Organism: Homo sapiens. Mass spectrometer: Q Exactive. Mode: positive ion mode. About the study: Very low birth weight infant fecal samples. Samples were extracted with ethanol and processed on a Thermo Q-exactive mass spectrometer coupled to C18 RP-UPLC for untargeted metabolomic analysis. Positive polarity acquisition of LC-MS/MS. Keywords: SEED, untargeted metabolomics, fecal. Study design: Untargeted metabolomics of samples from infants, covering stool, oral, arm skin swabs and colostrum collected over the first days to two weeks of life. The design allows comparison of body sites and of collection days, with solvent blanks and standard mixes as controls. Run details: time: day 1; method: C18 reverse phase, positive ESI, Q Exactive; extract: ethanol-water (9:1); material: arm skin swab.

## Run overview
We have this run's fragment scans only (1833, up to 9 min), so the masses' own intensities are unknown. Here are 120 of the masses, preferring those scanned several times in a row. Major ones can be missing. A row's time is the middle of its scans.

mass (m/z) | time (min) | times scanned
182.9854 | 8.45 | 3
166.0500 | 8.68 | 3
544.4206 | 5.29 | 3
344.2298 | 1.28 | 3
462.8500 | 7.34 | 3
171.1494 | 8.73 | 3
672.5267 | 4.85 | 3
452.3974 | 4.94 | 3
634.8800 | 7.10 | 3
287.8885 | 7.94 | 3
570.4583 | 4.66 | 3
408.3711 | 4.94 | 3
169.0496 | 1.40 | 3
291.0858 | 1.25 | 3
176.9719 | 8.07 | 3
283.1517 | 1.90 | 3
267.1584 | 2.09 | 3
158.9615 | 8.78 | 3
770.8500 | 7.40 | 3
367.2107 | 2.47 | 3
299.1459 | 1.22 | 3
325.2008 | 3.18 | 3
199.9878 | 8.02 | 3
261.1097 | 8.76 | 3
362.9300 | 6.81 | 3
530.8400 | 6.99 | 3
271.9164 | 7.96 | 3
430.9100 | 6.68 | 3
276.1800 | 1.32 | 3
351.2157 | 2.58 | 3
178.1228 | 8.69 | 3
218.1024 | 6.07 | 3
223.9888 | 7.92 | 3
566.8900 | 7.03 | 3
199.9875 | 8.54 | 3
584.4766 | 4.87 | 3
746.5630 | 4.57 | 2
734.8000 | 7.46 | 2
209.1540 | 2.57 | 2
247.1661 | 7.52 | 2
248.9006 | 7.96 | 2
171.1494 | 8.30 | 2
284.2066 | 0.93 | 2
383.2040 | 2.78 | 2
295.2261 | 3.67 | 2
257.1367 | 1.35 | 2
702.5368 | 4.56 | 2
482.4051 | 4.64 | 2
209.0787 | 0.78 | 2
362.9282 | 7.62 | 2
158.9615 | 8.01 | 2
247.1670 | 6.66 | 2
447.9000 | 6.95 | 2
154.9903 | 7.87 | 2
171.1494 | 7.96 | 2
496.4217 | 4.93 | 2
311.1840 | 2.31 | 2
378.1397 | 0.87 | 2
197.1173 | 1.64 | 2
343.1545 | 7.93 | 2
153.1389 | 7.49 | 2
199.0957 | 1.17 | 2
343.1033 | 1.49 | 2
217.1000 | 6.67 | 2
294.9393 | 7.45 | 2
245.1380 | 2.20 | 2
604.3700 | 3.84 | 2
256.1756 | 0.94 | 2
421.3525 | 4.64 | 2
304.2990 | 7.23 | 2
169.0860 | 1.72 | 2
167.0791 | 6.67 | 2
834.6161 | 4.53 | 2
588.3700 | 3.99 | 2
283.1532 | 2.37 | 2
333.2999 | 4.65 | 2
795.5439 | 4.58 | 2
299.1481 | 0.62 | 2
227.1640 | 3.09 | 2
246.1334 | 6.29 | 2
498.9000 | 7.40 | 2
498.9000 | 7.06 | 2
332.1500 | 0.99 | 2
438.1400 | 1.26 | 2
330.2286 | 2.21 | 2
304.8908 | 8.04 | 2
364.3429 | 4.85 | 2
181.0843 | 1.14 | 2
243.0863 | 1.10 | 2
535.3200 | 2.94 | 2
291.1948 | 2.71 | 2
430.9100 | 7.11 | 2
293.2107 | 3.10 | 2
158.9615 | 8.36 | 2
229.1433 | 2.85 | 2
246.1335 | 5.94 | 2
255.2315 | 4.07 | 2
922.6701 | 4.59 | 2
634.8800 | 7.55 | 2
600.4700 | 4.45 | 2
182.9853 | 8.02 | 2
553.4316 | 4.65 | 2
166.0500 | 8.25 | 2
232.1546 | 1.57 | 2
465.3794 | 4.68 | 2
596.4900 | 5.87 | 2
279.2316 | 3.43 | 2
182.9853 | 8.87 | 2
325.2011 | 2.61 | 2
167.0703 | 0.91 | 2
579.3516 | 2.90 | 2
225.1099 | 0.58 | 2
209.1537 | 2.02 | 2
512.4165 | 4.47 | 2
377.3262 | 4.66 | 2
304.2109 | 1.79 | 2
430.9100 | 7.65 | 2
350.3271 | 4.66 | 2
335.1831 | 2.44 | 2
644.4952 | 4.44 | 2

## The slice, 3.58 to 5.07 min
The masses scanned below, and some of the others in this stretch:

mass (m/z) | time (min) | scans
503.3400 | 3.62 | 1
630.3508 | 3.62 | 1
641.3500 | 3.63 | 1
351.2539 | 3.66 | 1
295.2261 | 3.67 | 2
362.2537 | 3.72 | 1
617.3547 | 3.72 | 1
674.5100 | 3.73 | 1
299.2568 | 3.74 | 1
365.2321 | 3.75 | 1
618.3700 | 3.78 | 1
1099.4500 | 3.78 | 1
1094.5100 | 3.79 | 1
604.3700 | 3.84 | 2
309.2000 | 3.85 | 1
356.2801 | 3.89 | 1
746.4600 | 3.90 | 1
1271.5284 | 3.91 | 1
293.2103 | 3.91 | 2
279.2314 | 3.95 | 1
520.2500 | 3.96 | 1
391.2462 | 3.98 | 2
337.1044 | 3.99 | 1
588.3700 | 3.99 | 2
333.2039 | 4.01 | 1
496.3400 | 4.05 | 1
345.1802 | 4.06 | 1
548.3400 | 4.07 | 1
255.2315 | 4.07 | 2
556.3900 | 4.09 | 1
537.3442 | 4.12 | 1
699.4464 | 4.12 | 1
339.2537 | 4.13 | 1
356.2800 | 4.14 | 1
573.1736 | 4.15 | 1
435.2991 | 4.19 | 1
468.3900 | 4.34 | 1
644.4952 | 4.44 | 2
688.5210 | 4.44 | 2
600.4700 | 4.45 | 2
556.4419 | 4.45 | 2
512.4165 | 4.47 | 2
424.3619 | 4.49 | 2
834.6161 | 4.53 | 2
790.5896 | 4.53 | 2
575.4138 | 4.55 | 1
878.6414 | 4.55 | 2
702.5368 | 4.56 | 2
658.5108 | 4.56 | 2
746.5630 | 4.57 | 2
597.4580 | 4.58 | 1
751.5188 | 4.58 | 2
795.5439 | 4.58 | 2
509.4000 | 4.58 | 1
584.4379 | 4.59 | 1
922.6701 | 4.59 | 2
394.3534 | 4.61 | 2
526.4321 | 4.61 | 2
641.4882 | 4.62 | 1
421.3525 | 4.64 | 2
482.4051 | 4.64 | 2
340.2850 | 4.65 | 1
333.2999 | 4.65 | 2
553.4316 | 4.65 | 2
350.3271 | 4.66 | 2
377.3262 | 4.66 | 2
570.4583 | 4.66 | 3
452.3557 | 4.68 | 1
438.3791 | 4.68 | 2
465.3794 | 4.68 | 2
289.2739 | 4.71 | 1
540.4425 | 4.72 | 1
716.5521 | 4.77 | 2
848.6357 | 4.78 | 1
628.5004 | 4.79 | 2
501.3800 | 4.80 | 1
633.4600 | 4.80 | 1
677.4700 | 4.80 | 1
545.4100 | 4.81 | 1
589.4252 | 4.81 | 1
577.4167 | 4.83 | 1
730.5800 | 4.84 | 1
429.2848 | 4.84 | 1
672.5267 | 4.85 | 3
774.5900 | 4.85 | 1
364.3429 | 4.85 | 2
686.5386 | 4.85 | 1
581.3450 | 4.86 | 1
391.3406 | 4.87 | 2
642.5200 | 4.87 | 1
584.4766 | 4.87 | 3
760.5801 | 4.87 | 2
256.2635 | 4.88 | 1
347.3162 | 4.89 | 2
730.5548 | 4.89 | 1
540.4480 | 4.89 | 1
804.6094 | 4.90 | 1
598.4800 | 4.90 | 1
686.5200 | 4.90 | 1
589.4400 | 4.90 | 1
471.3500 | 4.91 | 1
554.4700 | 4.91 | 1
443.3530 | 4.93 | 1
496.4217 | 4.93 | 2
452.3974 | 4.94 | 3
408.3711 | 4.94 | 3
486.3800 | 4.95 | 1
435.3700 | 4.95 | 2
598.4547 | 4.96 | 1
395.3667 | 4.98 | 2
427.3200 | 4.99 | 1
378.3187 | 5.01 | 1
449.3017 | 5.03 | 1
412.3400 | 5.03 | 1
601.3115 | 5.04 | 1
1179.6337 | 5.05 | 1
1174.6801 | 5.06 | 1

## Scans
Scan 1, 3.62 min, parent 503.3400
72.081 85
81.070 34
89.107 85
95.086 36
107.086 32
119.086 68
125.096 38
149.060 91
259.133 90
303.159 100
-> Fragments with one fitting formula: 119.086 C9H11+, 107.086 C8H11+, 95.086 C7H11+, 89.107 C4H13N2+, 81.070 C6H9+, 72.081 C4H10N+. Formula: undetermined. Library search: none.

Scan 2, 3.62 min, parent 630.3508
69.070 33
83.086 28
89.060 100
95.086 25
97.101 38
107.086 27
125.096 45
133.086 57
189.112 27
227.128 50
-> Fragments with one fitting formula: 107.086 C8H11+, 97.101 C7H13+, 95.086 C7H11+, 89.060 C4H9O2+, 83.086 C6H11+, 69.070 C5H9+. Commonly read as 89.060 (polyethylene glycol unit), though other structures fit. Formula candidates: C31H52NO12+ 0.09. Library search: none.

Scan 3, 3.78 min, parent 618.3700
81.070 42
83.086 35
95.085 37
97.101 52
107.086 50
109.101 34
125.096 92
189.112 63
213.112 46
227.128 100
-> Fragments with one fitting formula: 109.101 C8H13+, 107.086 C8H11+, 97.101 C7H13+, 95.085 C7H11+, 83.086 C6H11+, 81.070 C6H9+. Formula candidates: C27H56NO14+ 0.46. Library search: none.

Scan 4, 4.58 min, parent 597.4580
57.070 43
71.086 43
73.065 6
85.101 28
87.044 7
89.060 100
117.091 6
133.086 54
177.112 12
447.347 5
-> Likely formula C31H64O10 ([M+H]+, ion C31H65O10+).
Chance of each structure for C31H64O10 [M+H]+: CCCCCCCCCCCCCOCCOCCOCCOCCOCCOCCOCCOCCOCCO, p=0.29; CC(C)CCCCCCCCCCOCCOCCOCCOCCOCCOCCOCCOCCOCCO, p=0.06; CCCCCCCCCCC(C)COCCOCCOCCOCCOCCOCCOCCOCCOCCO, p=0.03; not listed, p=0.62
Peak formulas, by exact mass: m/z 57.070 C4H9+; m/z 71.086 C5H11+; m/z 73.065 C4H9O+; m/z 85.101 C6H13+; m/z 87.044 C4H7O2+; m/z 89.060 C4H9O2+; m/z 117.091 C6H13O2+; m/z 133.086 C6H13O3+; m/z 177.112 C8H17O4+

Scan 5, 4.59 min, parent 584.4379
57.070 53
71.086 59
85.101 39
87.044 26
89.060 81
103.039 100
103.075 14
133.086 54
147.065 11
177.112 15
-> Likely formula C29H58O10 ([M+NH4]+, ion C29H62NO10+). Class: Carboxylic acids and derivatives.
Chance of each structure for C29H58O10 [M+NH4]+: CCCCCCCCCCCCCOCCOCCOCCOCCOCCOCCOCCOCC(=O)O, p=0.50; not listed, p=0.50
Peak formulas, by exact mass: m/z 57.070 C4H9+; m/z 71.086 C5H11+; m/z 85.101 C6H13+; m/z 87.044 C4H7O2+; m/z 89.060 C4H9O2+; m/z 103.039 C4H7O3+; m/z 103.075 C5H11O2+; m/z 133.086 C6H13O3+; m/z 147.065 C6H11O4+; m/z 177.112 C8H17O4+

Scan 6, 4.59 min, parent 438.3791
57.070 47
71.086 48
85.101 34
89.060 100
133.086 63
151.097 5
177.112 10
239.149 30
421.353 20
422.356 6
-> Likely formula C23H48O6 ([M+NH4]+, ion C23H52NO6+).
Peak formulas, by exact mass: m/z 57.070 C4H9+; m/z 71.086 C5H11+; m/z 85.101 C6H13+; m/z 151.097 C6H15O4+; m/z 239.149 C10H23O6+; m/z 421.353 C23H49O6+

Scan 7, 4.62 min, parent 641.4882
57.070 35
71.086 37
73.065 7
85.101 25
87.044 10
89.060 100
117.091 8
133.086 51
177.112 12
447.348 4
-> Likely formula C33H68O11 ([M+H]+, ion C33H69O11+).
Peak formulas, by exact mass: m/z 57.070 C4H9+; m/z 71.086 C5H11+; m/z 73.065 C4H9O+; m/z 85.101 C6H13+; m/z 87.044 C4H7O2+; m/z 89.060 C4H9O2+; m/z 117.091 C6H13O2+; m/z 133.086 C6H13O3+; m/z 177.112 C8H17O4+

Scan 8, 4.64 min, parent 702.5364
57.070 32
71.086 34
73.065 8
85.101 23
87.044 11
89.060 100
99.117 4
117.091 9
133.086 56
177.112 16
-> Likely formula C35H72O12 ([M+NH4]+, ion C35H76NO12+).
Peak formulas, by exact mass: m/z 57.070 C4H9+; m/z 71.086 C5H11+; m/z 73.065 C4H9O+; m/z 85.101 C6H13+; m/z 87.044 C4H7O2+; m/z 89.060 C4H9O2+; m/z 99.117 C7H15+; m/z 117.091 C6H13O2+; m/z 133.086 C6H13O3+; m/z 177.112 C8H17O4+

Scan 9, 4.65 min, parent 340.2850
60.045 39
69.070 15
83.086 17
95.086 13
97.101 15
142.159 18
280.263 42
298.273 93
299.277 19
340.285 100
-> Likely formula C20H37NO3 ([M+H]+, ion C20H38NO3+).
Peak formulas, by exact mass: m/z 60.045 C2H6NO+; m/z 69.070 C5H9+; m/z 83.086 C6H11+; m/z 95.086 C7H11+; m/z 97.101 C7H13+; m/z 142.159 C9H20N+; m/z 280.263 C18H34NO+; m/z 298.273 C18H36NO2+; m/z 340.285 C20H38NO3+ precursor

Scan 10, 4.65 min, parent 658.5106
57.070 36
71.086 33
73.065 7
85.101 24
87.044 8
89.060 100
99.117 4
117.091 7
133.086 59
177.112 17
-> Comes out with scan 7, and the two masses fit one molecule, C33H68O11, as [M+H]+ there and [M+NH4]+ here. [M+NH4]+ of C33H68O11; a weak lead is C13-Alcohol-10-ethoxylate, CCCCCCCCCCCCCOCCOCCOCCOCCOCCOCCOCCOCCOCCOCCO or something close to it. Class: Organooxygen compounds.
Chance of each structure for C33H68O11 [M+NH4]+: C13-Alcohol-10-ethoxylate, CCCCCCCCCCCCCOCCOCCOCCOCCOCCOCCOCCOCCOCCOCCO, p=0.38; CC(C)CCCCCCCCCCOCCOCCOCCOCCOCCOCCOCCOCCOCCOCCO, p=0.04; not listed, p=0.58
Peak formulas, by exact mass: m/z 57.070 C4H9+; m/z 71.086 C5H11+; m/z 73.065 C4H9O+; m/z 85.101 C6H13+; m/z 87.044 C4H7O2+; m/z 89.060 C4H9O2+; m/z 99.117 C7H15+; m/z 117.091 C6H13O2+; m/z 133.086 C6H13O3+; m/z 177.112 C8H17O4+

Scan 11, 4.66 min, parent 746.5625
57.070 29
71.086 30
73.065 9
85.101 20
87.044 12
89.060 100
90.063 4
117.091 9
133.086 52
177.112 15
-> Likely formula C37H76O13 ([M+NH4]+, ion C37H80NO13+).
Peak formulas, by exact mass: m/z 57.070 C4H9+; m/z 71.086 C5H11+; m/z 73.065 C4H9O+; m/z 85.101 C6H13+; m/z 87.044 C4H7O2+; m/z 89.060 C4H9O2+; m/z 117.091 C6H13O2+; m/z 133.086 C6H13O3+; m/z 177.112 C8H17O4+

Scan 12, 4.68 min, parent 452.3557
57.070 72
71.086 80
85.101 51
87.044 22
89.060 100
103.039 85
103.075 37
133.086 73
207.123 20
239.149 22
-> Likely formula C23H46O7 ([M+NH4]+, ion C23H50NO7+). Class: Carboxylic acids and derivatives.
Peak formulas, by exact mass: m/z 57.070 C4H9+; m/z 71.086 C5H11+; m/z 85.101 C6H13+; m/z 87.044 C4H7O2+; m/z 89.060 C4H9O2+; m/z 103.039 C4H7O3+; m/z 103.075 C5H11O2+; m/z 133.086 C6H13O3+; m/z 207.123 C9H19O5+; m/z 239.149 C10H23O6+

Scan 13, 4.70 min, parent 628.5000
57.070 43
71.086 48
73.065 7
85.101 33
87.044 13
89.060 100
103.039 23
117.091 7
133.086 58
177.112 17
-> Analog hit: Polidocanol | CCCCCCCCCCCCOCCOCCOCCOCCOCCOCCOCCOCCOCCO | [M+NH4]+ | delta +28.0313 | +C2H4. That gives C32H66O10 ([M+NH4]+). Reads as C2H4 more (chain two carbons longer, or two methyls). The formula is firmer than the structure.
Peak formulas, by exact mass: m/z 57.070 C4H9+; m/z 71.086 C5H11+; m/z 73.065 C4H9O+; m/z 85.101 C6H13+; m/z 87.044 C4H7O2+; m/z 89.060 C4H9O2+; m/z 117.091 C6H13O2+; m/z 133.086 C6H13O3+; m/z 177.112 C8H17O4+

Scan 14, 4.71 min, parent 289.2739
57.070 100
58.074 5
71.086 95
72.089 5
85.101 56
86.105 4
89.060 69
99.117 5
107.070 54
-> Likely formula C17H36O3 ([M+H]+, ion C17H37O3+).
Chance of each structure for C17H36O3 [M+H]+: 2-(2-tridecoxyethoxy)ethanol, CCCCCCCCCCCCCOCCOCCO, p=0.27; not listed, p=0.73
Peak formulas, by exact mass: m/z 57.070 C4H9+; m/z 71.086 C5H11+; m/z 85.101 C6H13+; m/z 99.117 C7H15+; m/z 107.070 C4H11O3+

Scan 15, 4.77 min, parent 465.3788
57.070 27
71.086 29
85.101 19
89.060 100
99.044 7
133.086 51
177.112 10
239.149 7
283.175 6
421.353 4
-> Likely formula C25H52O7 ([M+H]+, ion C25H53O7+). Class: Organooxygen compounds.
Peak formulas, by exact mass: m/z 57.070 C4H9+; m/z 71.086 C5H11+; m/z 85.101 C6H13+; m/z 99.044 C5H7O2+; m/z 239.149 C10H23O6+; m/z 283.175 C12H27O7+; m/z 421.353 C23H49O6+

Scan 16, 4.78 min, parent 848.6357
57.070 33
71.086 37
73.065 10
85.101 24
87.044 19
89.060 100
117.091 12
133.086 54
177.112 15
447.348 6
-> Likely formula C42H86O15 ([M+NH4]+, ion C42H90NO15+).
Peak formulas, by exact mass: m/z 57.070 C4H9+; m/z 71.086 C5H11+; m/z 73.065 C4H9O+; m/z 85.101 C6H13+; m/z 87.044 C4H7O2+; m/z 89.060 C4H9O2+; m/z 117.091 C6H13O2+; m/z 133.086 C6H13O3+; m/z 177.112 C8H17O4+; m/z 447.348 C28H47O4+

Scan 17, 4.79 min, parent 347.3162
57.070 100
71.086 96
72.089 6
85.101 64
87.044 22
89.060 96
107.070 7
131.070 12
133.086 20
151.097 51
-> [M+H]+ of C20H42O4; a weak lead is 2-[2-(2-tetradecoxyethoxy)ethoxy]ethanol, CCCCCCCCCCCCCCOCCOCCOCCO or something close to it.
Peak formulas, by exact mass: m/z 57.070 C4H9+; m/z 71.086 C5H11+; m/z 85.101 C6H13+; m/z 87.044 C4H7O2+; m/z 107.070 C4H11O3+; m/z 131.070 C6H11O3+; m/z 151.097 C6H15O4+

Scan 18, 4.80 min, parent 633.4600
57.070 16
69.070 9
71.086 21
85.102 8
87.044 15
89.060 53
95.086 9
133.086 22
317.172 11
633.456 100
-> Elutes with scan 13, and the two masses fit one molecule, C32H66O10, as [M+NH4]+ there and [M+Na]+ here. Going by this scan only: Fragments with one fitting formula: 95.086 C7H11+, 89.060 C4H9O2+, 87.044 C4H7O2+, 85.102 C6H13+, 71.086 C5H11+, 69.070 C5H9+, 57.070 C4H9+. Commonly read as 89.060 (polyethylene glycol unit), though other structures fit. Formula: undetermined. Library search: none.

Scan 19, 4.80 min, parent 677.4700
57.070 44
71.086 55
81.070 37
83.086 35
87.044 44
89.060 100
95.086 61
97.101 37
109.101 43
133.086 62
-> Fragments with one fitting formula: 109.101 C8H13+, 97.101 C7H13+, 95.086 C7H11+, 89.060 C4H9O2+, 87.044 C4H7O2+, 83.086 C6H11+, 81.070 C6H9+, 71.086 C5H11+, 57.070 C4H9+. Commonly read as 89.060 (polyethylene glycol unit), though other structures fit. Formula: undetermined. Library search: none.

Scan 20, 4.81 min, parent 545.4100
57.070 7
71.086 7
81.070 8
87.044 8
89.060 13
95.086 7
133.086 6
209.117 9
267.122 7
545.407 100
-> Fragments with one fitting formula: 95.086 C7H11+, 89.060 C4H9O2+, 87.044 C4H7O2+, 81.070 C6H9+, 71.086 C5H11+, 57.070 C4H9+. Commonly read as 89.060 (polyethylene glycol unit), though other structures fit. Formula: undetermined. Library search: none.

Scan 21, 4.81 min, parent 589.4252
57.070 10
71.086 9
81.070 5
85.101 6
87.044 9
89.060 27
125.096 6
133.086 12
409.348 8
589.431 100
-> Best ion formula, uncertain: C30H62NaO9+. Another ion of the same compound would help confirm this.
Peak formulas, by exact mass: m/z 57.070 C4H9+; m/z 71.086 C5H11+; m/z 81.070 C6H9+; m/z 85.101 C6H13+; m/z 87.044 C4H7O2+; m/z 89.060 C4H9O2+; m/z 133.086 C6H13O3+; m/z 589.431 C30H62NaO9+ precursor

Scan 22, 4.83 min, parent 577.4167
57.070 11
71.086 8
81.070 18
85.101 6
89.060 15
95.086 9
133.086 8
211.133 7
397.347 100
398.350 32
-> Fragments with one fitting formula: 95.086 C7H11+, 89.060 C4H9O2+, 85.101 C6H13+, 81.070 C6H9+, 71.086 C5H11+, 57.070 C4H9+. Formula: undetermined. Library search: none.

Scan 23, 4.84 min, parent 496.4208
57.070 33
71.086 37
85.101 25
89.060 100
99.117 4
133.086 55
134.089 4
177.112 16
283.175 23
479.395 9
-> [M+NH4]+ of C26H54O7; a weak lead is 3,6,9,12,15,18-Hexaoxadotriacontan-1-ol, CCCCCCCCCCCCCCOCCOCCOCCOCCOCCOCCO or something close to it. Class: Organooxygen compounds.
Peak formulas, by exact mass: m/z 57.070 C4H9+; m/z 71.086 C5H11+; m/z 85.101 C6H13+; m/z 283.175 C12H27O7+; m/z 479.395 C26H55O7+

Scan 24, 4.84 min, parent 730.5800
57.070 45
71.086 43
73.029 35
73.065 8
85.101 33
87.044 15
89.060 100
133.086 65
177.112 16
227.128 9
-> Fragments with one fitting formula: 89.060 C4H9O2+, 87.044 C4H7O2+, 85.101 C6H13+, 73.029 C3H5O2+, 71.086 C5H11+, 57.070 C4H9+. Commonly read as 89.060 (polyethylene glycol unit), though other structures fit. Formula candidates: C41H80NO9+ 0.33. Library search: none.

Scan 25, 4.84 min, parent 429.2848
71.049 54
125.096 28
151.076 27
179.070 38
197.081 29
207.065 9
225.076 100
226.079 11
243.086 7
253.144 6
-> Likely formula C23H40O7 ([M+H]+, ion C23H41O7+).
Peak formulas, by exact mass: m/z 71.049 C4H7O+; m/z 151.076 C9H11O2+; m/z 179.070 C10H11O3+; m/z 197.081 C10H13O4+; m/z 207.065 C11H11O4+; m/z 225.076 C11H13O5+; m/z 243.086 C11H15O6+; m/z 253.144 C14H21O4+

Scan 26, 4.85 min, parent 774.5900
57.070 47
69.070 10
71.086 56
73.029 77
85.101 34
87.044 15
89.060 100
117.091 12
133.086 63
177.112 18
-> Likely formula C39H80O13 ([M+NH4]+, ion C39H84NO13+).
Chance of each structure for C39H80O13 [M+NH4]+: CCCCCCCCCCCCCCCOCCOCCOCCOCCOCCOCCOCCOCCOCCOCCOCCOCCO, p=0.08; CCCCCCCCCCCCCOCC(C)OCC(C)OCCOCCOCCOCCOCCOCCOCCOCCOCCOCCO (in silico), p=0.03; CCCCCCCCCCCCOCC(C)OCC(C)OCC(C)OCCOCCOCCOCCOCCOCCOCCOCCOCCO (in silico), p=0.03; not listed, p=0.86
Peak formulas, by exact mass: m/z 57.070 C4H9+; m/z 69.070 C5H9+; m/z 71.086 C5H11+; m/z 73.029 C3H5O2+; m/z 85.101 C6H13+; m/z 87.044 C4H7O2+; m/z 89.060 C4H9O2+; m/z 117.091 C6H13O2+; m/z 133.086 C6H13O3+; m/z 177.112 C8H17O4+

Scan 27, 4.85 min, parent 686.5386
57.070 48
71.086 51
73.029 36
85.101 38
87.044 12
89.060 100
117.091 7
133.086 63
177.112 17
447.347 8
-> [M+NH4]+ of C35H72O11; a weak lead is CCCCCCCCCCCCCCCOCCOCCOCCOCCOCCOCCOCCOCCOCCOCCO or something close to it.
Chance of each structure for C35H72O11 [M+NH4]+: CCCCCCCCCCCCCCCOCCOCCOCCOCCOCCOCCOCCOCCOCCOCCO, p=0.40; not listed, p=0.60
Peak formulas, by exact mass: m/z 57.070 C4H9+; m/z 71.086 C5H11+; m/z 73.029 C3H5O2+; m/z 85.101 C6H13+; m/z 87.044 C4H7O2+; m/z 89.060 C4H9O2+; m/z 117.091 C6H13O2+; m/z 133.086 C6H13O3+; m/z 177.112 C8H17O4+

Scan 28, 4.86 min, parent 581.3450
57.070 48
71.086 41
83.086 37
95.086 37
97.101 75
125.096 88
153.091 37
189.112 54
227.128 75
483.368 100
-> Likely the lipid PA 25:1;O2 (C28H53O10P, [M+H]+).
Peak formulas, by exact mass: m/z 57.070 C4H9+; m/z 71.086 C5H11+; m/z 83.086 C6H11+; m/z 95.086 C7H11+; m/z 97.101 C7H13+; m/z 153.091 C9H13O2+; m/z 189.112 C9H17O4+; m/z 227.128 C12H19O4+; m/z 483.368 C28H51O6+

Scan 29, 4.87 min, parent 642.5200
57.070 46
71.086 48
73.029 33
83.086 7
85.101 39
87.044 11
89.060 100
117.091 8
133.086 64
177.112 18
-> Likely formula C33H68O10 ([M+NH4]+, ion C33H72NO10+).
Peak formulas, by exact mass: m/z 57.070 C4H9+; m/z 71.086 C5H11+; m/z 73.029 C3H5O2+; m/z 83.086 C6H11+; m/z 85.101 C6H13+; m/z 87.044 C4H7O2+; m/z 89.060 C4H9O2+; m/z 117.091 C6H13O2+; m/z 133.086 C6H13O3+; m/z 177.112 C8H17O4+

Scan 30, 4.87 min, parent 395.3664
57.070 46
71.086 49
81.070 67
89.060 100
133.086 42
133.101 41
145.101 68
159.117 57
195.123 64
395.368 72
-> Best ion formula, uncertain: C29H47+.
Peak formulas, by exact mass: m/z 57.070 C4H9+; m/z 71.086 C5H11+; m/z 81.070 C6H9+; m/z 133.101 C10H13+; m/z 145.101 C11H13+; m/z 159.117 C12H15+; m/z 395.368 C29H47+ precursor

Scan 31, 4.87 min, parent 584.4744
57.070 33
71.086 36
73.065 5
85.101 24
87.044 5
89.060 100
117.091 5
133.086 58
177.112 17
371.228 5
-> [M+NH4]+ of C30H62O9; a weak lead is CCCCCCCCCCCCCCOCCOCCOCCOCCOCCOCCOCCOCCO or something close to it. Class: Organooxygen compounds.
Peak formulas, by exact mass: m/z 57.070 C4H9+; m/z 71.086 C5H11+; m/z 73.065 C4H9O+; m/z 85.101 C6H13+; m/z 87.044 C4H7O2+; m/z 89.060 C4H9O2+; m/z 117.091 C6H13O2+; m/z 133.086 C6H13O3+; m/z 177.112 C8H17O4+; m/z 371.228 C16H35O9+

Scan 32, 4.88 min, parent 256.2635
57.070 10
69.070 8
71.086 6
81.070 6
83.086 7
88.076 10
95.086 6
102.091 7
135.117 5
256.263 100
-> Likely formula C16H33NO ([M+H]+, ion C16H34NO+).
Chance of each structure for C16H33NO [M+H]+: Palmitamide, CCCCCCCCCCCCCCCC(N)=O, p=0.23; not listed, p=0.77
Peak formulas, by exact mass: m/z 57.070 C4H9+; m/z 69.070 C5H9+; m/z 71.086 C5H11+; m/z 81.070 C6H9+; m/z 83.086 C6H11+; m/z 88.076 C4H10NO+; m/z 95.086 C7H11+; m/z 102.091 C5H12NO+; m/z 135.117 C10H15+; m/z 256.263 C16H34NO+ precursor

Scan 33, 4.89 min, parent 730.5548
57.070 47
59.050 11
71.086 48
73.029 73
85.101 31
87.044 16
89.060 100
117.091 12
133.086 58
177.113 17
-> Fragments with one fitting formula: 89.060 C4H9O2+, 87.044 C4H7O2+, 85.101 C6H13+, 73.029 C3H5O2+, 71.086 C5H11+, 59.050 C3H7O+, 57.070 C4H9+. Commonly read as 89.060 (polyethylene glycol unit), though other structures fit. Formula: undetermined. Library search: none.

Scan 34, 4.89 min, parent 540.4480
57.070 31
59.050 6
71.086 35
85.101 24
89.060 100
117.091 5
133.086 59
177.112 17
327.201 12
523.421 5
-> Likely formula C28H58O8 ([M+NH4]+, ion C28H62NO8+).
Chance of each structure for C28H58O8 [M+NH4]+: CCCCCCCCCCCCCCOCCOCCOCCOCCOCCOCCOCCO, p=0.48; not listed, p=0.52
Peak formulas, by exact mass: m/z 57.070 C4H9+; m/z 59.050 C3H7O+; m/z 71.086 C5H11+; m/z 85.101 C6H13+; m/z 117.091 C6H13O2+; m/z 327.201 C14H31O8+; m/z 523.421 C28H59O8+

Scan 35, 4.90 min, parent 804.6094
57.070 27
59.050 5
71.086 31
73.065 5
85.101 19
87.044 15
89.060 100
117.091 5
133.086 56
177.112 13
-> [M+NH4]+ of C40H82O14; a weak lead is CCCCCCCCCCCCCCOCCOCCOCCOCCOCCOCCOCCOCCOCCOCCOCCOCCOCCO or something close to it.
Chance of each structure for C40H82O14 [M+NH4]+: CCCCCCCCCCCCCCOCCOCCOCCOCCOCCOCCOCCOCCOCCOCCOCCOCCOCCO, p=0.37; not listed, p=0.63
Peak formulas, by exact mass: m/z 57.070 C4H9+; m/z 59.050 C3H7O+; m/z 71.086 C5H11+; m/z 73.065 C4H9O+; m/z 85.101 C6H13+; m/z 87.044 C4H7O2+; m/z 89.060 C4H9O2+; m/z 117.091 C6H13O2+; m/z 133.086 C6H13O3+; m/z 177.112 C8H17O4+

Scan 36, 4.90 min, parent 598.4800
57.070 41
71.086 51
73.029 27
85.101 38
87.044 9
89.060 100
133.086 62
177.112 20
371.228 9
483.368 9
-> Fragments with one fitting formula: 89.060 C4H9O2+, 87.044 C4H7O2+, 85.101 C6H13+, 73.029 C3H5O2+, 71.086 C5H11+, 57.070 C4H9+. Commonly read as 89.060 (polyethylene glycol unit), though other structures fit. Formula: undetermined. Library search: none.

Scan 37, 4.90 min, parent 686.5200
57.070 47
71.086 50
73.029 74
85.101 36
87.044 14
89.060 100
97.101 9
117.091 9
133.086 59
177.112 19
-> Fragments with one fitting formula: 97.101 C7H13+, 89.060 C4H9O2+, 87.044 C4H7O2+, 85.101 C6H13+, 73.029 C3H5O2+, 71.086 C5H11+, 57.070 C4H9+. Commonly read as 89.060 (polyethylene glycol unit), though other structures fit. Formula candidates: C38H72NO9+ 0.48. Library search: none.

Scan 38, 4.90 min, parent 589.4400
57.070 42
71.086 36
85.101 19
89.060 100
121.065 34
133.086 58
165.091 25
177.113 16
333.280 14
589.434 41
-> Fragments with one fitting formula: 89.060 C4H9O2+, 85.101 C6H13+, 71.086 C5H11+, 57.070 C4H9+. Commonly read as 89.060 (polyethylene glycol unit), though other structures fit. Formula candidates: C31H61N2O8+ 0.14. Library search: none.

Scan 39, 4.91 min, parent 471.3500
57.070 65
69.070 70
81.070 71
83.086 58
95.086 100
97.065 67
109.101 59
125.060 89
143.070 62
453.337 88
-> Best ion formula, uncertain: C30H47O4+. This scan alone may not settle the call.
Peak formulas, by exact mass: m/z 57.070 C4H9+; m/z 69.070 C5H9+; m/z 81.070 C6H9+; m/z 83.086 C6H11+; m/z 95.086 C7H11+; m/z 97.065 C6H9O+; m/z 109.101 C8H13+; m/z 125.060 C7H9O2+; m/z 143.070 C7H11O3+; m/z 453.337 C30H45O3+

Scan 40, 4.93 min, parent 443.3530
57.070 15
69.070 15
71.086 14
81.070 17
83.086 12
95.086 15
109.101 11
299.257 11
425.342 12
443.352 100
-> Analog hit: cholestan-6-oxo-3,5-diol (LMST01010126) | CC(C)CCCC(C)C1CCC2C3CC(=O)C4(O)CC(O)CCC4(C)C3CCC12C | [M+H-H2O]+ | delta +42.0106 | +C2H2O. Ion formula C29H47O3+. The formula is firmer than the structure.
Peak formulas, by exact mass: m/z 57.070 C4H9+; m/z 69.070 C5H9+; m/z 71.086 C5H11+; m/z 81.070 C6H9+; m/z 83.086 C6H11+; m/z 95.086 C7H11+; m/z 109.101 C8H13+; m/z 425.342 C29H45O2+; m/z 443.352 C29H47O3+ precursor

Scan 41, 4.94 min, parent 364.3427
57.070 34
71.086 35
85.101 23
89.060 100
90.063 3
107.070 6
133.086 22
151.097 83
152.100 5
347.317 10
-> Comes out with scan 17, and together they fit one molecule, C20H42O4, as [M+H]+ there and [M+NH4]+ here. The ion is then C20H46NO4+.
Chance of each structure for C20H42O4 [M+NH4]+: 2-[2-(2-tetradecoxyethoxy)ethoxy]ethanol, CCCCCCCCCCCCCCOCCOCCOCCO, p=0.44; not listed, p=0.56
Peak formulas, by exact mass: m/z 57.070 C4H9+; m/z 71.086 C5H11+; m/z 85.101 C6H13+; m/z 107.070 C4H11O3+; m/z 151.097 C6H15O4+; m/z 347.317 C20H43O4+

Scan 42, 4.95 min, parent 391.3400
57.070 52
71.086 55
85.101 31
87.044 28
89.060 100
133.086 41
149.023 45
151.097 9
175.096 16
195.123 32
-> Level 3: related to the [M+H]+ ion of 3,6,9,12-Tetraoxatetracosan-1-ol, CCCCCCCCCCCCOCCOCCOCCOCCO, with +C2H4 (+28.0313 Da). That gives C22H46O5 ([M+H]+). Likely change: C2H4 more (chain two carbons longer, or two methyls). The formula is firmer than the structure.
Peak formulas, by exact mass: m/z 57.070 C4H9+; m/z 71.086 C5H11+; m/z 85.101 C6H13+; m/z 87.044 C4H7O2+; m/z 151.097 C6H15O4+; m/z 195.123 C8H19O5+

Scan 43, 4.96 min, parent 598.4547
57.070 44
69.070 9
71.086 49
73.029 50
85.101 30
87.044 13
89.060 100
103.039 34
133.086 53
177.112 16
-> Likely formula C30H60O10 ([M+NH4]+, ion C30H64NO10+).
Chance of each structure for C30H60O10 [M+NH4]+: CCCCCCCCCCCCCOCCOCCOCCOCCOCCOCCOCCOCCOC=O (in silico), p=0.18; CCCCCCCCCCCCCOCCOCCOCCOCCOCCOCCOCCOCCC(=O)O, p=0.04; not listed, p=0.78
Peak formulas, by exact mass: m/z 57.070 C4H9+; m/z 69.070 C5H9+; m/z 71.086 C5H11+; m/z 73.029 C3H5O2+; m/z 85.101 C6H13+; m/z 87.044 C4H7O2+; m/z 89.060 C4H9O2+; m/z 103.039 C4H7O3+; m/z 133.086 C6H13O3+; m/z 177.112 C8H17O4+

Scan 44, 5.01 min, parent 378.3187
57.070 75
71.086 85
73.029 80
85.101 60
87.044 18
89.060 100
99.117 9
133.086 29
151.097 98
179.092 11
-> Likely formula C20H40O5 ([M+NH4]+, ion C20H44NO5+).
Chance of each structure for C20H40O5 [M+NH4]+: CCCCCCCCCCCCCOCCOCCOCCOC=O (in silico), p=0.17; not listed, p=0.83
Peak formulas, by exact mass: m/z 57.070 C4H9+; m/z 71.086 C5H11+; m/z 73.029 C3H5O2+; m/z 85.101 C6H13+; m/z 87.044 C4H7O2+; m/z 99.117 C7H15+; m/z 151.097 C6H15O4+; m/z 179.092 C7H15O5+

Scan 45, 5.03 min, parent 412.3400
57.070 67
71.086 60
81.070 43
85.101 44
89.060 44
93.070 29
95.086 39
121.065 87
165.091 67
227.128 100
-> Likely formula C24H42O4 ([M+NH4]+, ion C24H46NO4+).
Chance of each structure for C24H42O4 [M+NH4]+: 2-[2-(2-dodecoxyethoxy)ethoxy]ethoxybenzene, CCCCCCCCCCCCOCCOCCOCCOc1ccccc1, p=0.16; not listed, p=0.84
Peak formulas, by exact mass: m/z 57.070 C4H9+; m/z 71.086 C5H11+; m/z 81.070 C6H9+; m/z 85.101 C6H13+; m/z 93.070 C7H9+; m/z 95.086 C7H11+; m/z 121.065 C8H9O+; m/z 165.091 C10H13O2+; m/z 227.128 C12H19O4+

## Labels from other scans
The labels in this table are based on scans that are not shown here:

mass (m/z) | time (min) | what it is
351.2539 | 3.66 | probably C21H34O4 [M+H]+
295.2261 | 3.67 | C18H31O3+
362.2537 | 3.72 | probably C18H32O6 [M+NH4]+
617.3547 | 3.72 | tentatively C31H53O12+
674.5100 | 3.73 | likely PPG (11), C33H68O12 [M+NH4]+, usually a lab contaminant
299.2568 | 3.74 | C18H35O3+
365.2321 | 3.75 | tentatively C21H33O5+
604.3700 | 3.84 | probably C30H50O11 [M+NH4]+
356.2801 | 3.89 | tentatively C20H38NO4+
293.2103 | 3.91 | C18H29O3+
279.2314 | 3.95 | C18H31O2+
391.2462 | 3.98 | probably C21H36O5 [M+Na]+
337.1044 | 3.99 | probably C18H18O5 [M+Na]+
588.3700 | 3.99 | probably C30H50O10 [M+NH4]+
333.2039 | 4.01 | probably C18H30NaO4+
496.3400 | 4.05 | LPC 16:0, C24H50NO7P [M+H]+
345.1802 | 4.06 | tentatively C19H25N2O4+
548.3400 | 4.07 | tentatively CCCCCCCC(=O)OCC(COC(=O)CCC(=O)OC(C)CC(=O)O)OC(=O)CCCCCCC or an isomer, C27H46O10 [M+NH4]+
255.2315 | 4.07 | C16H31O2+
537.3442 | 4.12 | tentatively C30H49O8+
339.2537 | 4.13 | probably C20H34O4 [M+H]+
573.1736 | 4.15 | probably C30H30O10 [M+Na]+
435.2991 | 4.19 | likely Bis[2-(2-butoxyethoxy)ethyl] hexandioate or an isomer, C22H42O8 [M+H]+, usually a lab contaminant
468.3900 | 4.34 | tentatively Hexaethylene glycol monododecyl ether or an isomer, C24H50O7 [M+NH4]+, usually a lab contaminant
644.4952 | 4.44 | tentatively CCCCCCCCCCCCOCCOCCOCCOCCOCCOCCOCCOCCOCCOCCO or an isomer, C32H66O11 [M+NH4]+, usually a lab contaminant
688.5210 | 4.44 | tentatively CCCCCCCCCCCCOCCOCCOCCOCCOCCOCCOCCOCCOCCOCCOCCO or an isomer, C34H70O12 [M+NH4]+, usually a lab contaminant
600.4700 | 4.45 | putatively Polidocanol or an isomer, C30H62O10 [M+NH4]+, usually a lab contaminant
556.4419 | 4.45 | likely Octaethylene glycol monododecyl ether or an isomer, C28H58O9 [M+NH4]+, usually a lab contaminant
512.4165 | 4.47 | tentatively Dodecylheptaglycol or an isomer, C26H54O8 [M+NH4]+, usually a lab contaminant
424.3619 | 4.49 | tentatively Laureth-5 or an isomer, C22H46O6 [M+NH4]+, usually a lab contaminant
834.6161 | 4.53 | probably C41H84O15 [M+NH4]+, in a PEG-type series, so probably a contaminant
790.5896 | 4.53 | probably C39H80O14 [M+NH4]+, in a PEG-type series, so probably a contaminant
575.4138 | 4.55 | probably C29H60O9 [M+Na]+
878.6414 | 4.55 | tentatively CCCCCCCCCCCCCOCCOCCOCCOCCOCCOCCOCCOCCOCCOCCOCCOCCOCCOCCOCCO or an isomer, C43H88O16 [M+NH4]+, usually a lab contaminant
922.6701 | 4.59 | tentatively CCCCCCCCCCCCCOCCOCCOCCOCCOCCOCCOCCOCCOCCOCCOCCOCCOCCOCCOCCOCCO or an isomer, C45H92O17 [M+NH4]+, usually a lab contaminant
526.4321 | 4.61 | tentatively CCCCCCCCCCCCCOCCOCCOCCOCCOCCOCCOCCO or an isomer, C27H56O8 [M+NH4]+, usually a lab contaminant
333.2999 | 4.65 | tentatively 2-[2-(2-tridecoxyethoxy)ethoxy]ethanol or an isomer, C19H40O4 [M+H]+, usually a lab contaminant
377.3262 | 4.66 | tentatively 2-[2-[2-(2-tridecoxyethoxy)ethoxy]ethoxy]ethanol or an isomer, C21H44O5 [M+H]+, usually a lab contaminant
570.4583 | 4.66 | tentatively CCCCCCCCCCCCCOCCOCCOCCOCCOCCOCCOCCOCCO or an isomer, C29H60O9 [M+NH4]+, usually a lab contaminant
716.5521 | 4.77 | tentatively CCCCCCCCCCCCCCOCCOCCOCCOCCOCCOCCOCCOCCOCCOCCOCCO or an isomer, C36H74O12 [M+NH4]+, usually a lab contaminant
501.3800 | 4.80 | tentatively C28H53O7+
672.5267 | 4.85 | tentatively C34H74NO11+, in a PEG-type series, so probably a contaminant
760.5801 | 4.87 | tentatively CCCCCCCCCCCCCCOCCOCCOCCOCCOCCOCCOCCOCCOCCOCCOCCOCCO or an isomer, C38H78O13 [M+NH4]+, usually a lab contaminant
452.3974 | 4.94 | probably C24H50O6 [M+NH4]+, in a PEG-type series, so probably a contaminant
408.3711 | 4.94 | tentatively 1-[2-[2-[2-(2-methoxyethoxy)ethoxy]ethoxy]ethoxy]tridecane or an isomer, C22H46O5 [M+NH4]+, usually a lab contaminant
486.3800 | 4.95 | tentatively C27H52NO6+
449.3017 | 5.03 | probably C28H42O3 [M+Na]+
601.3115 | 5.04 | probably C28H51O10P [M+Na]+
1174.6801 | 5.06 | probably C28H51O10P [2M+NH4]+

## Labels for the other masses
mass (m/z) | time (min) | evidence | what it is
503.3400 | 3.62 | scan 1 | not assigned
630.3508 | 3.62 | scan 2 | not assigned
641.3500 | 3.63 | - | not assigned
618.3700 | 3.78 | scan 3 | not assigned
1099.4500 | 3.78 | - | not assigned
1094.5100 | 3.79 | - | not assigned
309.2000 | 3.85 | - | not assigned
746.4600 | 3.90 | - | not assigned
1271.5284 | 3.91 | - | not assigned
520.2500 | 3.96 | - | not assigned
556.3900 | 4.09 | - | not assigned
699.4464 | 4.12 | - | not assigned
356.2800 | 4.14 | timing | probably [M+NH4]+ of the molecule that gives 339.2537 (C20H34O4)
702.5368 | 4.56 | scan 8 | probably C35H72O12 [M+NH4]+, in a PEG-type series, so probably a contaminant
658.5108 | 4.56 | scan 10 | tentatively C13-Alcohol-10-ethoxylate or an isomer, C33H68O11 [M+NH4]+, usually a lab contaminant
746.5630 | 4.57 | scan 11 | probably C37H76O13 [M+NH4]+, in a PEG-type series, so probably a contaminant
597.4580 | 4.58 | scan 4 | probably C31H64O10 [M+H]+, in a PEG-type series, so probably a contaminant
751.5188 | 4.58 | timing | probably [M+Na]+ of the molecule that gives 746.5630 (C37H76O13), in a PEG-type series, so probably a contaminant
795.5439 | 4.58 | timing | probably [M+Na]+ of the molecule that gives 790.5896 (C39H80O14), in a PEG-type series, so probably a contaminant
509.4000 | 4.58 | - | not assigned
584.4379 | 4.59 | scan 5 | probably C29H58O10 [M+NH4]+
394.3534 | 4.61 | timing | probably [M+NH4]+ of the molecule that gives 377.3262 (C21H44O5), usually a lab contaminant
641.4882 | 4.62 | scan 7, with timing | probably [M+H]+ of the molecule that gives 658.5108 (tentatively C13-Alcohol-10-ethoxylate or an isomer), usually a lab contaminant
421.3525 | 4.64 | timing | probably [M+H]+ of the molecule that gives 438.3791 (C23H48O6), in a PEG-type series, so probably a contaminant
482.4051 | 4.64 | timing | probably [M+NH4]+ of the molecule that gives 465.3794 (C25H52O7), in a PEG-type series, so probably a contaminant
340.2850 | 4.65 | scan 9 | probably C20H37NO3 [M+H]+
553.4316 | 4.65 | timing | probably [M+H]+ of the molecule that gives 570.4583 (tentatively CCCCCCCCCCCCCOCCOCCOCCOCCOCCOCCOCCOCCO or an isomer), usually a lab contaminant
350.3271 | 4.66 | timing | probably [M+NH4]+ of the molecule that gives 333.2999 (tentatively 2-[2-(2-tridecoxyethoxy)ethoxy]ethanol or an isomer), usually a lab contaminant
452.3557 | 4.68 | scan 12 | probably C23H46O7 [M+NH4]+
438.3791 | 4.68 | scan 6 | probably C23H48O6 [M+NH4]+, in a PEG-type series, so probably a contaminant
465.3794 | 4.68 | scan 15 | probably C25H52O7 [M+H]+, in a PEG-type series, so probably a contaminant
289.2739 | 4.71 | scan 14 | probably C17H36O3 [M+H]+, in a PEG-type series, so probably a contaminant
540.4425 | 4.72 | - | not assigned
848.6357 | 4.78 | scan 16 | probably C42H86O15 [M+NH4]+, in a PEG-type series, so probably a contaminant
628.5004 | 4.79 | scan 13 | probably C32H66O10 [M+NH4]+, in a PEG-type series, so probably a contaminant
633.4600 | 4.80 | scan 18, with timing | probably [M+Na]+ of the molecule that gives 628.5004 (C32H66O10), in a PEG-type series, so probably a contaminant
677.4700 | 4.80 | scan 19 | not assigned
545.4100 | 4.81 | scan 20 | not assigned
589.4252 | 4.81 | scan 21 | tentatively C30H62NaO9+
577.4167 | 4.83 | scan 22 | not assigned
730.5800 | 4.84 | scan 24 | not assigned
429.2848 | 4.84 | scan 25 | probably C23H40O7 [M+H]+
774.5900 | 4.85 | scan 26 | probably C39H80O13 [M+NH4]+
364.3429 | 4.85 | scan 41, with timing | probably [M+NH4]+ of the molecule that gives 347.3162 (tentatively 2-[2-(2-tetradecoxyethoxy)ethoxy]ethanol or an isomer), usually a lab contaminant
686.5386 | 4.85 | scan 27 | tentatively CCCCCCCCCCCCCCCOCCOCCOCCOCCOCCOCCOCCOCCOCCOCCO or an isomer, C35H72O11 [M+NH4]+, usually a lab contaminant
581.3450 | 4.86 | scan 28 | likely PA 25:1;O2, C28H53O10P [M+H]+
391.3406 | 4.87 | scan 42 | probably C22H46O5 [M+H]+
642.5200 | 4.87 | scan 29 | probably C33H68O10 [M+NH4]+
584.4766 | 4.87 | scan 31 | tentatively CCCCCCCCCCCCCCOCCOCCOCCOCCOCCOCCOCCOCCO or an isomer, C30H62O9 [M+NH4]+, usually a lab contaminant
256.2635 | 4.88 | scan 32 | probably C16H33NO [M+H]+
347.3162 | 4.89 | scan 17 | tentatively 2-[2-(2-tetradecoxyethoxy)ethoxy]ethanol or an isomer, C20H42O4 [M+H]+, usually a lab contaminant
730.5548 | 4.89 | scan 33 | not assigned
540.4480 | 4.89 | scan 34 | probably C28H58O8 [M+NH4]+, in a PEG-type series, so probably a contaminant
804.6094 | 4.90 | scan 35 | tentatively CCCCCCCCCCCCCCOCCOCCOCCOCCOCCOCCOCCOCCOCCOCCOCCOCCOCCO or an isomer, C40H82O14 [M+NH4]+, usually a lab contaminant
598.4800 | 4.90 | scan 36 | not assigned
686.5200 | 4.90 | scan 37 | not assigned
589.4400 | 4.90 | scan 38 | not assigned
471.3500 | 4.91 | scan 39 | tentatively C30H47O4+
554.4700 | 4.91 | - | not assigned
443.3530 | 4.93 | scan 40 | C29H47O3+
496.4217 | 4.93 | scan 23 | tentatively 3,6,9,12,15,18-Hexaoxadotriacontan-1-ol or an isomer, C26H54O7 [M+NH4]+, usually a lab contaminant
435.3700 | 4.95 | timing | probably [M+H]+ of the molecule that gives 452.3974 (C24H50O6), in a PEG-type series, so probably a contaminant
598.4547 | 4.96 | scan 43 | probably C30H60O10 [M+NH4]+
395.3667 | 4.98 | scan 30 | tentatively C29H47+
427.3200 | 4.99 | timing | probably [M+H]+ of the molecule that gives 449.3017 (C28H42O3)
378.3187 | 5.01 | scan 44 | probably C20H40O5 [M+NH4]+, in a PEG-type series, so probably a contaminant
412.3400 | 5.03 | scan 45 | probably C24H42O4 [M+NH4]+
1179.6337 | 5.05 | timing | probably [2M+Na]+ of the molecule that gives 601.3115 (C28H51O10P)

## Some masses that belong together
- At 4.13 min, 2 masses probably come from one molecule, C20H34O4: 339.2537 [M+H]+ and 356.2800 [M+NH4]+.
- At 4.53 min, 2 masses probably come from one molecule, C39H80O14, in a PEG-type series, so probably a contaminant: 790.5896 [M+NH4]+ and 795.5439 [M+Na]+.
- At 4.56 min, 2 masses probably come from one molecule, tentatively C13-Alcohol-10-ethoxylate or an isomer (C33H68O11), usually a lab contaminant: 658.5108 [M+NH4]+ and 641.4882 [M+H]+.
- At 4.57 min, 2 masses probably come from one molecule, C37H76O13, in a PEG-type series, so probably a contaminant: 746.5630 [M+NH4]+ and 751.5188 [M+Na]+.
- At 4.65 min, 2 masses probably come from one molecule, tentatively 2-[2-(2-tridecoxyethoxy)ethoxy]ethanol or an isomer (C19H40O4), usually a lab contaminant: 333.2999 [M+H]+ and 350.3271 [M+NH4]+.
- At 4.66 min, 2 masses probably come from one molecule, tentatively 2-[2-[2-(2-tridecoxyethoxy)ethoxy]ethoxy]ethanol or an isomer (C21H44O5), usually a lab contaminant: 377.3262 [M+H]+ and 394.3534 [M+NH4]+.
- At 4.66 min, 2 masses probably come from one molecule, tentatively CCCCCCCCCCCCCOCCOCCOCCOCCOCCOCCOCCOCCO or an isomer (C29H60O9), usually a lab contaminant: 570.4583 [M+NH4]+ and 553.4316 [M+H]+.
- At 4.68 min, 2 masses probably come from one molecule, C23H48O6, in a PEG-type series, so probably a contaminant: 438.3791 [M+NH4]+ and 421.3525 [M+H]+.
- At 4.68 min, 2 masses probably come from one molecule, C25H52O7, in a PEG-type series, so probably a contaminant: 465.3794 [M+H]+ and 482.4051 [M+NH4]+.
- At 4.79 min, 2 masses probably come from one molecule, C32H66O10, in a PEG-type series, so probably a contaminant: 628.5004 [M+NH4]+ and 633.4600 [M+Na]+.
- At 4.89 min, 2 masses probably come from one molecule, tentatively 2-[2-(2-tetradecoxyethoxy)ethoxy]ethanol or an isomer (C20H42O4), usually a lab contaminant: 347.3162 [M+H]+ and 364.3429 [M+NH4]+.
- At 4.94 min, 2 masses probably come from one molecule, C24H50O6, in a PEG-type series, so probably a contaminant: 452.3974 [M+NH4]+ and 435.3700 [M+H]+.
- At 5.03 min, 2 masses probably come from one molecule, C28H42O3: 449.3017 [M+Na]+ and 427.3200 [M+H]+.
- At 5.04 min, 2 masses probably come from one molecule, C28H51O10P: 601.3115 [M+Na]+ and 1179.6337 [2M+Na]+.